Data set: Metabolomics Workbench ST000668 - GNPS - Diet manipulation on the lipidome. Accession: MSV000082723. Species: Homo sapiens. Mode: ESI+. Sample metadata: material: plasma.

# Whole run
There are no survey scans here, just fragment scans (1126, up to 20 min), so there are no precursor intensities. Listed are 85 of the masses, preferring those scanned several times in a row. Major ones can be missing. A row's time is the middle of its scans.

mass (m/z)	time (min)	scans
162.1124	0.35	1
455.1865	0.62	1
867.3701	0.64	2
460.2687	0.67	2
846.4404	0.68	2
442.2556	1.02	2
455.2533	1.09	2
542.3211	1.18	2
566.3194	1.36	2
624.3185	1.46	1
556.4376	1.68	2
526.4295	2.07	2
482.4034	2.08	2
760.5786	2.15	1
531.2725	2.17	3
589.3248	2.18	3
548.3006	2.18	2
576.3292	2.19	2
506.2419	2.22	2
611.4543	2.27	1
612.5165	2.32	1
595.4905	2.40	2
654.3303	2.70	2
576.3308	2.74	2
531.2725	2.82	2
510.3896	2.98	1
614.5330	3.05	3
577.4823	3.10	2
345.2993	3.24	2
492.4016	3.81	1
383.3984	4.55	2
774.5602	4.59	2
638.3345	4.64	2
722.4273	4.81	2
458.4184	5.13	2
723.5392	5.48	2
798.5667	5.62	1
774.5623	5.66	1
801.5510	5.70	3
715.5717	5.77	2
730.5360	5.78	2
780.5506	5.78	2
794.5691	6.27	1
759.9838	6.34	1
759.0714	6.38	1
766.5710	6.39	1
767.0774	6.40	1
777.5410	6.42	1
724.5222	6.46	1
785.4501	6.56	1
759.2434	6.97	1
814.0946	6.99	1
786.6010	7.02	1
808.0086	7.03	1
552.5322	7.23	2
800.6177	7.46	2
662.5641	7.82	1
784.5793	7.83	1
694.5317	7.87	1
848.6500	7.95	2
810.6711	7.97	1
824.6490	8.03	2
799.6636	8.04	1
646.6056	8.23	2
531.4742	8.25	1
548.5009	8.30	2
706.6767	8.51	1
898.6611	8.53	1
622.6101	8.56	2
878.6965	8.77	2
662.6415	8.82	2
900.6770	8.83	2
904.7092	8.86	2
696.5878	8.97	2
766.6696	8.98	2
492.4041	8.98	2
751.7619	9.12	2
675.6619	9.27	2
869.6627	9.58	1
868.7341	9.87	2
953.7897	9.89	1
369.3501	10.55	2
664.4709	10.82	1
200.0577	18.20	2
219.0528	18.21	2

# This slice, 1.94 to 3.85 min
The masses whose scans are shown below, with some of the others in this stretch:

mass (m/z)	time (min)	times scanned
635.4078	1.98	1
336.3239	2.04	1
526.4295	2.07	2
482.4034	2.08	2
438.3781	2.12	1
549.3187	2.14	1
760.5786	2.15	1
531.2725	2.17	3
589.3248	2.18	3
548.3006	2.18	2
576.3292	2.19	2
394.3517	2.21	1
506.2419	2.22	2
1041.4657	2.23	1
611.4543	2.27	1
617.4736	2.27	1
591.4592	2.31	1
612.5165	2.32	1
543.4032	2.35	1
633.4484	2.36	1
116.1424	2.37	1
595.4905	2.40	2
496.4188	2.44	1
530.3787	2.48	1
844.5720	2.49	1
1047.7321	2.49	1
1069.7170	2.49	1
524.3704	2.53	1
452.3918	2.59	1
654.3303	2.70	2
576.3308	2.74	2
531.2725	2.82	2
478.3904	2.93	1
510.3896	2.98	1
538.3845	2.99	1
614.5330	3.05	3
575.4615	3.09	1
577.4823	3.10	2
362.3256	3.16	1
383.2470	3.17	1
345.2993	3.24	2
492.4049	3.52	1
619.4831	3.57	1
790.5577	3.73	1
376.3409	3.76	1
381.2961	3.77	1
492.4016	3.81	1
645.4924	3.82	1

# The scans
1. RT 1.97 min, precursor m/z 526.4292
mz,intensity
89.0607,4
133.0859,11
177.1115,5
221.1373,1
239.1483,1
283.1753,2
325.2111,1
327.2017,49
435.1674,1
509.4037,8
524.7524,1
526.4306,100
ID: Likely formula C27H56O8 ([M+NH4]+, ion C27H60NO8+). Estimated probability 0.92.
Annotated peaks:
  327.2017 = C14H31O8+ (C13H29N lost)
  509.4037 = C27H57O8+ (NH3 lost)
  526.4306 = C27H60NO8+ (precursor)

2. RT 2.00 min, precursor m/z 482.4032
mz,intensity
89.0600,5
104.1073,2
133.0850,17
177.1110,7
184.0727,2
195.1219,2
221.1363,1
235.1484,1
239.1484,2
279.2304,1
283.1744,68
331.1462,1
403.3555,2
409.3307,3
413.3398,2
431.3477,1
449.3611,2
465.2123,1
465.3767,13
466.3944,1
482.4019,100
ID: Likely formula C25H52O7 ([M+NH4]+, ion C25H56NO7+). Estimated probability 0.93. Likely class: Organooxygen compounds.
Annotated peaks:
  283.1744 = C12H27O7+ (C13H29N lost)
  465.3767 = C25H53O7+ (NH3 lost)
  482.4019 = C25H56NO7+ (precursor)
Ranked candidates for C25H52O7 [M+NH4]+:
  CCCCCCCCCCCCCOCCOCCOCCOCCOCCOCCO 0.22
  CCCCCCCCCCCC(C)OCCOCCOCCOCCOCCOCCO (in silico) 0.10
  something else 0.68

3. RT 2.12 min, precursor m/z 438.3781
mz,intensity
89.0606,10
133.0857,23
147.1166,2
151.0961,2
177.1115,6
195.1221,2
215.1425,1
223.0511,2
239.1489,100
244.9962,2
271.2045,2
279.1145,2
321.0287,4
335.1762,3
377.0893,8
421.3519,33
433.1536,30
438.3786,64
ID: Likely formula C23H48O6 ([M+NH4]+, ion C23H52NO6+). Estimated probability 0.98.
Annotated peaks:
  239.1489 = C10H23O6+ (C13H29N lost)
  421.3519 = C23H49O6+ (NH3 lost)
  438.3786 = C23H52NO6+ (precursor)
Ranked candidates for C23H48O6 [M+NH4]+:
  2-[2-[2-[2-(2-tridecoxyethoxy)ethoxy]ethoxy]ethoxy]ethanol, CCCCCCCCCCCCCOCCOCCOCCOCCOCCO 0.16
  CCCCCCCCCCCC(C)OCCOCCOCCOCCOCCO (in silico) 0.06
  something else 0.78

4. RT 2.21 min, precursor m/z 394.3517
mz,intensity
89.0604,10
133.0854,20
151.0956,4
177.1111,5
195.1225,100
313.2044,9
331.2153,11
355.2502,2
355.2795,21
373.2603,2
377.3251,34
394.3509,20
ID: Likely formula C21H44O5 ([M+NH4]+, ion C21H48NO5+). Estimated probability 0.93. Likely class: Organooxygen compounds.
Annotated peaks:
  195.1225 = C8H19O5+ (C13H29N lost)
  377.3251 = C21H45O5+ (NH3 lost)
  394.3509 = C21H48NO5+ (precursor)
Ranked candidates for C21H44O5 [M+NH4]+:
  2-[2-[2-(2-tridecoxyethoxy)ethoxy]ethoxy]ethanol, CCCCCCCCCCCCCOCCOCCOCCOCCO 0.26
  2-[2-[2-[2-(11-methyldodecoxy)ethoxy]ethoxy]ethoxy]ethanol, CC(C)CCCCCCCCCCOCCOCCOCCOCCO 0.03
  something else 0.71

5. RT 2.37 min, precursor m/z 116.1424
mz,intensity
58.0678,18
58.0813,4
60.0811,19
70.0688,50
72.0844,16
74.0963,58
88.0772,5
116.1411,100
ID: Neutral losses: C3H6 to 74.0963, C4H8 to 60.0811. By mass alone: 74.0963 C4H12N+, 60.0811 C3H10N+. Formula: undetermined. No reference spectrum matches.

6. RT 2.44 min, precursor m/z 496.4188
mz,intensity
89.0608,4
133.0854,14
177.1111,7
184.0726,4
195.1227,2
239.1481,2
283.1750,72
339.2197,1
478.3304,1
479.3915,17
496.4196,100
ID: Likely formula C26H54O7 ([M+NH4]+, ion C26H58NO7+). Estimated probability 0.99.
Annotated peaks:
  283.1750 = C12H27O7+
  479.3915 = C26H55O7+ (NH3 lost)
  496.4196 = C26H58NO7+ (precursor)

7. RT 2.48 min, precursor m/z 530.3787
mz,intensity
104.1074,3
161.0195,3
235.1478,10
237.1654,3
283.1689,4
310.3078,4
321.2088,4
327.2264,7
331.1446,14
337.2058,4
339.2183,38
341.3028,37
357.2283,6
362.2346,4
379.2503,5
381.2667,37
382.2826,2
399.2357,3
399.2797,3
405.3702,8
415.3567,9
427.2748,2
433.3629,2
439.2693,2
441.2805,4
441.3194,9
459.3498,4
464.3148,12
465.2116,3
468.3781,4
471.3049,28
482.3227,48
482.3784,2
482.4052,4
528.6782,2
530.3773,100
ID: Neutral losses: C3H9N to 471.3049. By mass alone: 104.1074 C5H14NO+. Formula: undetermined. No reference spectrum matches.

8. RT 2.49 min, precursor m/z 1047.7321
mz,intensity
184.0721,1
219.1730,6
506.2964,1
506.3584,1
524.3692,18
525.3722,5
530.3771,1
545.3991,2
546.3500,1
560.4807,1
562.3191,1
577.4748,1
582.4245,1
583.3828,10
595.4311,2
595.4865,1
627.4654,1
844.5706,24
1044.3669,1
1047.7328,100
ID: A weak lead: LPC 18:0 or its isomer PC O-18:0, C26H54NO7P, [2M+H]+. Another ion of the same compound would help confirm this. Estimated probability 0.53.
Annotated peaks:
  184.0721 = C5H15NO4P+
  219.1730 = C15H23O+
  506.3584 = C26H53NO6P+
  595.4311 = C31H64O8P+
  1047.7328 = C52H109N2O14P2+ (precursor)

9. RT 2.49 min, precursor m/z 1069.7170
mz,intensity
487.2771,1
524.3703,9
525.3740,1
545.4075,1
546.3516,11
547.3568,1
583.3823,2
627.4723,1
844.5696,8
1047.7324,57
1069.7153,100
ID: Comes out with scan 8, and the two masses fit one molecule, C26H54NO7P, as [2M+H]+ there and [2M+Na]+ here. So this ion is probably C52H108N2NaO14P2+.

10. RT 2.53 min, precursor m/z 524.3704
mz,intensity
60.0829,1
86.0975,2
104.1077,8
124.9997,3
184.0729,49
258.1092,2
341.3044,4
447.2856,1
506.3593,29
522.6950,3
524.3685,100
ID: Elutes with scan 8, and together they fit one molecule, C26H54NO7P, as [2M+H]+ there and [M+H]+ here. Lipid: LPC 18:0 (C26H54NO7P, [M+H]+). The spectrum gives chain length, not branching or attachment site.
Annotated peaks:
  104.1077 = C5H14NO+
  124.9997 = C2H6O4P+
  184.0729 = C5H15NO4P+
  341.3044 = C21H41O3+ (C5H14NO4P lost)
  506.3593 = C26H53NO6P+ (H2O lost)
  524.3685 = C26H55NO7P+ (precursor)

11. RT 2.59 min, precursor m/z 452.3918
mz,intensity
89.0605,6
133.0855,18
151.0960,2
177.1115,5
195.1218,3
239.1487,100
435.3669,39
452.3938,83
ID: Likely formula C24H50O6 ([M+NH4]+, ion C24H54NO6+). Estimated probability 0.98.
Annotated peaks:
  239.1487 = C10H23O6+
  435.3669 = C24H51O6+ (NH3 lost)
  452.3938 = C24H54NO6+ (precursor)
Ranked candidates for C24H50O6 [M+NH4]+:
  CCCCCCCCCCCCCCOCCOCCOCCOCCOCCO 0.43
  CCCCCCCCCCCCC(C)OCCOCCOCCOCCOCCO (in silico) 0.05
  something else 0.52

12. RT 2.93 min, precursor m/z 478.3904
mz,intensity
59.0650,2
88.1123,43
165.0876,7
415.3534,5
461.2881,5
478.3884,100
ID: Ion formula probably C29H52NO4+. A better scan would help confirm this. Estimated probability 0.60.

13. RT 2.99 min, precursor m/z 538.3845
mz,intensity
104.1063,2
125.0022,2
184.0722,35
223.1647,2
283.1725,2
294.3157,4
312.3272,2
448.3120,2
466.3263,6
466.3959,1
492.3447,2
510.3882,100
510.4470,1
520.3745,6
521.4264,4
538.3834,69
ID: Likely formula C27H56NO7P ([M+H]+, ion C27H57NO7P+). Estimated probability 0.98. Likely class: Glycerophospholipids.
Annotated peaks:
  184.0722 = C5H15NO4P+
  294.3157 = C20H40N+
  466.3263 = C23H49NO6P+ (C4H8O lost)
  510.3882 = C26H57NO6P+ (CO lost)
  520.3745 = C27H55NO6P+ (H2O lost)
  538.3834 = C27H57NO7P+ (precursor)

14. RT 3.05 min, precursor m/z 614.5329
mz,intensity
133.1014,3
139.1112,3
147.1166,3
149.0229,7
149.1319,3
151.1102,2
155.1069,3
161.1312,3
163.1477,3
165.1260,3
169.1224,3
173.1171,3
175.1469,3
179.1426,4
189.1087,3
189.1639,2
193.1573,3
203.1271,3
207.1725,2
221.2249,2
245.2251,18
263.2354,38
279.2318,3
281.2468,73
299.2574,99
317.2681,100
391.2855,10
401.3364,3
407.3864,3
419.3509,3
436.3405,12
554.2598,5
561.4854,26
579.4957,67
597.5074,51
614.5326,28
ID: Composition C36H72NO6+; not identified further. Estimated probability 0.95.
Annotated peaks:
  149.0229 = C8H5O3+
  245.2251 = C18H29+
  263.2354 = C18H31O+
  281.2468 = C18H33O2+
  299.2574 = C18H35O3+
  317.2681 = C18H37O4+
  561.4854 = C36H65O4+ (2 H2O + NH3 lost)
  579.4957 = C36H67O5+ (H2O + NH3 lost)
  597.5074 = C36H69O6+ (NH3 lost)
  614.5326 = C36H72NO6+ (precursor)

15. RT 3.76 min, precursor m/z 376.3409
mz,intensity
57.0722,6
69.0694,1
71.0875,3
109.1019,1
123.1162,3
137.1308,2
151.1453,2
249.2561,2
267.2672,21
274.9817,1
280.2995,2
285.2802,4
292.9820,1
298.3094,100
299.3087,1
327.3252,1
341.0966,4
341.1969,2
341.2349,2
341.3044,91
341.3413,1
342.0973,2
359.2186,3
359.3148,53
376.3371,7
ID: Composition C21H46NO4+; not identified further. Estimated probability 1.00.
Annotated peaks:
  267.2672 = C18H35O+
  285.2802 = C18H37O2+ (C3H9NO2 lost)
  298.3094 = C19H40NO+ (C2H6O3 lost)
  341.3044 = C21H41O3+ (H2O + NH3 lost)
  359.3148 = C21H43O4+ (NH3 lost)
  376.3371 = C21H46NO4+ (precursor)

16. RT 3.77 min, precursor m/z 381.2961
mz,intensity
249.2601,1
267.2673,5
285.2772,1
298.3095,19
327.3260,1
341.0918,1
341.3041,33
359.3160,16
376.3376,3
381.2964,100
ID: A weak lead: MG 18:0, C21H42O4, [M+Na]+. Another ion of the same compound would help confirm this. Estimated probability 0.68.
Annotated peaks:
  267.2673 = C18H35O+ (C3H7NaO3 lost)
  285.2772 = C18H37O2+ (C3H5NaO2 lost)
  341.3041 = C21H41O3+ (HNaO lost)
  381.2964 = C21H42NaO4+ (precursor)

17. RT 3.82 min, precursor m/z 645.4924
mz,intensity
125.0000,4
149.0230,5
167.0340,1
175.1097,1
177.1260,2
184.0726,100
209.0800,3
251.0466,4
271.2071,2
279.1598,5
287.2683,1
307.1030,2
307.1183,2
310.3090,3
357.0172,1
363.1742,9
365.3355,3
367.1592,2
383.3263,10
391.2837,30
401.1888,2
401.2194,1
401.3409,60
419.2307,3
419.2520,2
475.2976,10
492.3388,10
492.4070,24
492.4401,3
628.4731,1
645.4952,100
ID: SM 30:2;O2, C35H69N2O6P, [M+H]+; sphingomyelin by its class-specific fragments.
Annotated peaks:
  125.0000 = C2H6O4P+
  149.0230 = C8H5O3+
  184.0726 = C5H15NO4P+
  251.0466 = C12H12O4P+
  383.3263 = C22H43N2O3+
  645.4952 = C35H70N2O6P+ (precursor)

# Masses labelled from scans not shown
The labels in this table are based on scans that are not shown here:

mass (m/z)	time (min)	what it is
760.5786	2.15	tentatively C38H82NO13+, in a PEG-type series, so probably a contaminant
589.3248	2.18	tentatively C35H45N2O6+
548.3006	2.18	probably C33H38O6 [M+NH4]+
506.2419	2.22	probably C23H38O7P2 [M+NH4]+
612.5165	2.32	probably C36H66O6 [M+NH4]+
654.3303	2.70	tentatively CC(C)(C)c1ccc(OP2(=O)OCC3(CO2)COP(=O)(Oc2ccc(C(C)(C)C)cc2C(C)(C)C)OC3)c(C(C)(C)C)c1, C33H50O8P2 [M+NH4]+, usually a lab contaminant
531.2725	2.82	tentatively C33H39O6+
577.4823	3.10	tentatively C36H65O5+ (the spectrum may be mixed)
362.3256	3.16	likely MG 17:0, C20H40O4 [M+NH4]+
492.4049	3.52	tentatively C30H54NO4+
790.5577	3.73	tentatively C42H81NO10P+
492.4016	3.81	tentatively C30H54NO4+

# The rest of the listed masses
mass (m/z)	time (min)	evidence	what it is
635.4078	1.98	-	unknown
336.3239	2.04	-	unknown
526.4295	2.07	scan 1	probably C27H56O8 [M+NH4]+, in a PEG-type series, so probably a contaminant
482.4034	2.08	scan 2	probably C25H52O7 [M+NH4]+, in a PEG-type series, so probably a contaminant
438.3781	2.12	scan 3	probably C23H48O6 [M+NH4]+, in a PEG-type series, so probably a contaminant
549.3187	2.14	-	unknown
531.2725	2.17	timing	probably [M+H]+ of the molecule that gives 548.3006 (C33H38O6)
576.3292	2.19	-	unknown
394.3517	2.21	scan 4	probably C21H44O5 [M+NH4]+, in a PEG-type series, so probably a contaminant
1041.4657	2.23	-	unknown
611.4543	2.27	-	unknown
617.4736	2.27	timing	probably [M+Na]+ of the molecule that gives 612.5165 (C36H66O6)
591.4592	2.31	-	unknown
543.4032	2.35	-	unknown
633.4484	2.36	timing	probably [M+K]+ of the molecule that gives 612.5165 (C36H66O6)
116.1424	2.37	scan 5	unknown
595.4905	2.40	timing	probably [M+H]+ of the molecule that gives 612.5165 (C36H66O6)
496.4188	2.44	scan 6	probably C26H54O7 [M+NH4]+, in a PEG-type series, so probably a contaminant
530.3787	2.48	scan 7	unknown
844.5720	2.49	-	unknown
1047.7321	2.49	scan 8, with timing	probably [2M+H]+ of the molecule that gives 524.3704 (LPC 18:0)
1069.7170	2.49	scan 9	tentatively C52H108N2NaO14P2+
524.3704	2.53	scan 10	LPC 18:0, C26H54NO7P [M+H]+
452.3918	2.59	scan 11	probably C24H50O6 [M+NH4]+, in a PEG-type series, so probably a contaminant
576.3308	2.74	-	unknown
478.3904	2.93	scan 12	tentatively C29H52NO4+
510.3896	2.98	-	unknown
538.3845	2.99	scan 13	probably C27H56NO7P [M+H]+
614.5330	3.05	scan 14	C36H72NO6+
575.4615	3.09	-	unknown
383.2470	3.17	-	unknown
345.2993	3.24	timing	probably [M+H]+ of the molecule that gives 362.3256 (likely MG 17:0)
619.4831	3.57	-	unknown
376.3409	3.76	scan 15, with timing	probably [M+NH4]+ of the molecule that gives 381.2961 (tentatively MG 18:0)
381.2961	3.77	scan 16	tentatively MG 18:0, C21H42O4 [M+Na]+
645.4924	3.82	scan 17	SM 30:2;O2, C35H69N2O6P [M+H]+

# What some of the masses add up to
- At 2.18 min, 2 masses probably come from one molecule, C33H38O6: 548.3006 [M+NH4]+ and 531.2725 [M+H]+.
- At 2.32 min, 4 masses probably come from one molecule, C36H66O6: 612.5165 [M+NH4]+, 595.4905 [M+H]+, 617.4736 [M+Na]+ and 633.4484 [M+K]+.
- At 2.53 min, 2 masses probably come from one molecule, LPC 18:0 (C26H54NO7P): 524.3704 [M+H]+ and 1047.7321 [2M+H]+.
- At 3.16 min, 2 masses probably come from one molecule, likely MG 17:0 (C20H40O4): 362.3256 [M+NH4]+ and 345.2993 [M+H]+.
- At 3.77 min, 2 masses probably come from one molecule, tentatively MG 18:0 (C21H42O4): 381.2961 [M+Na]+ and 376.3409 [M+NH4]+.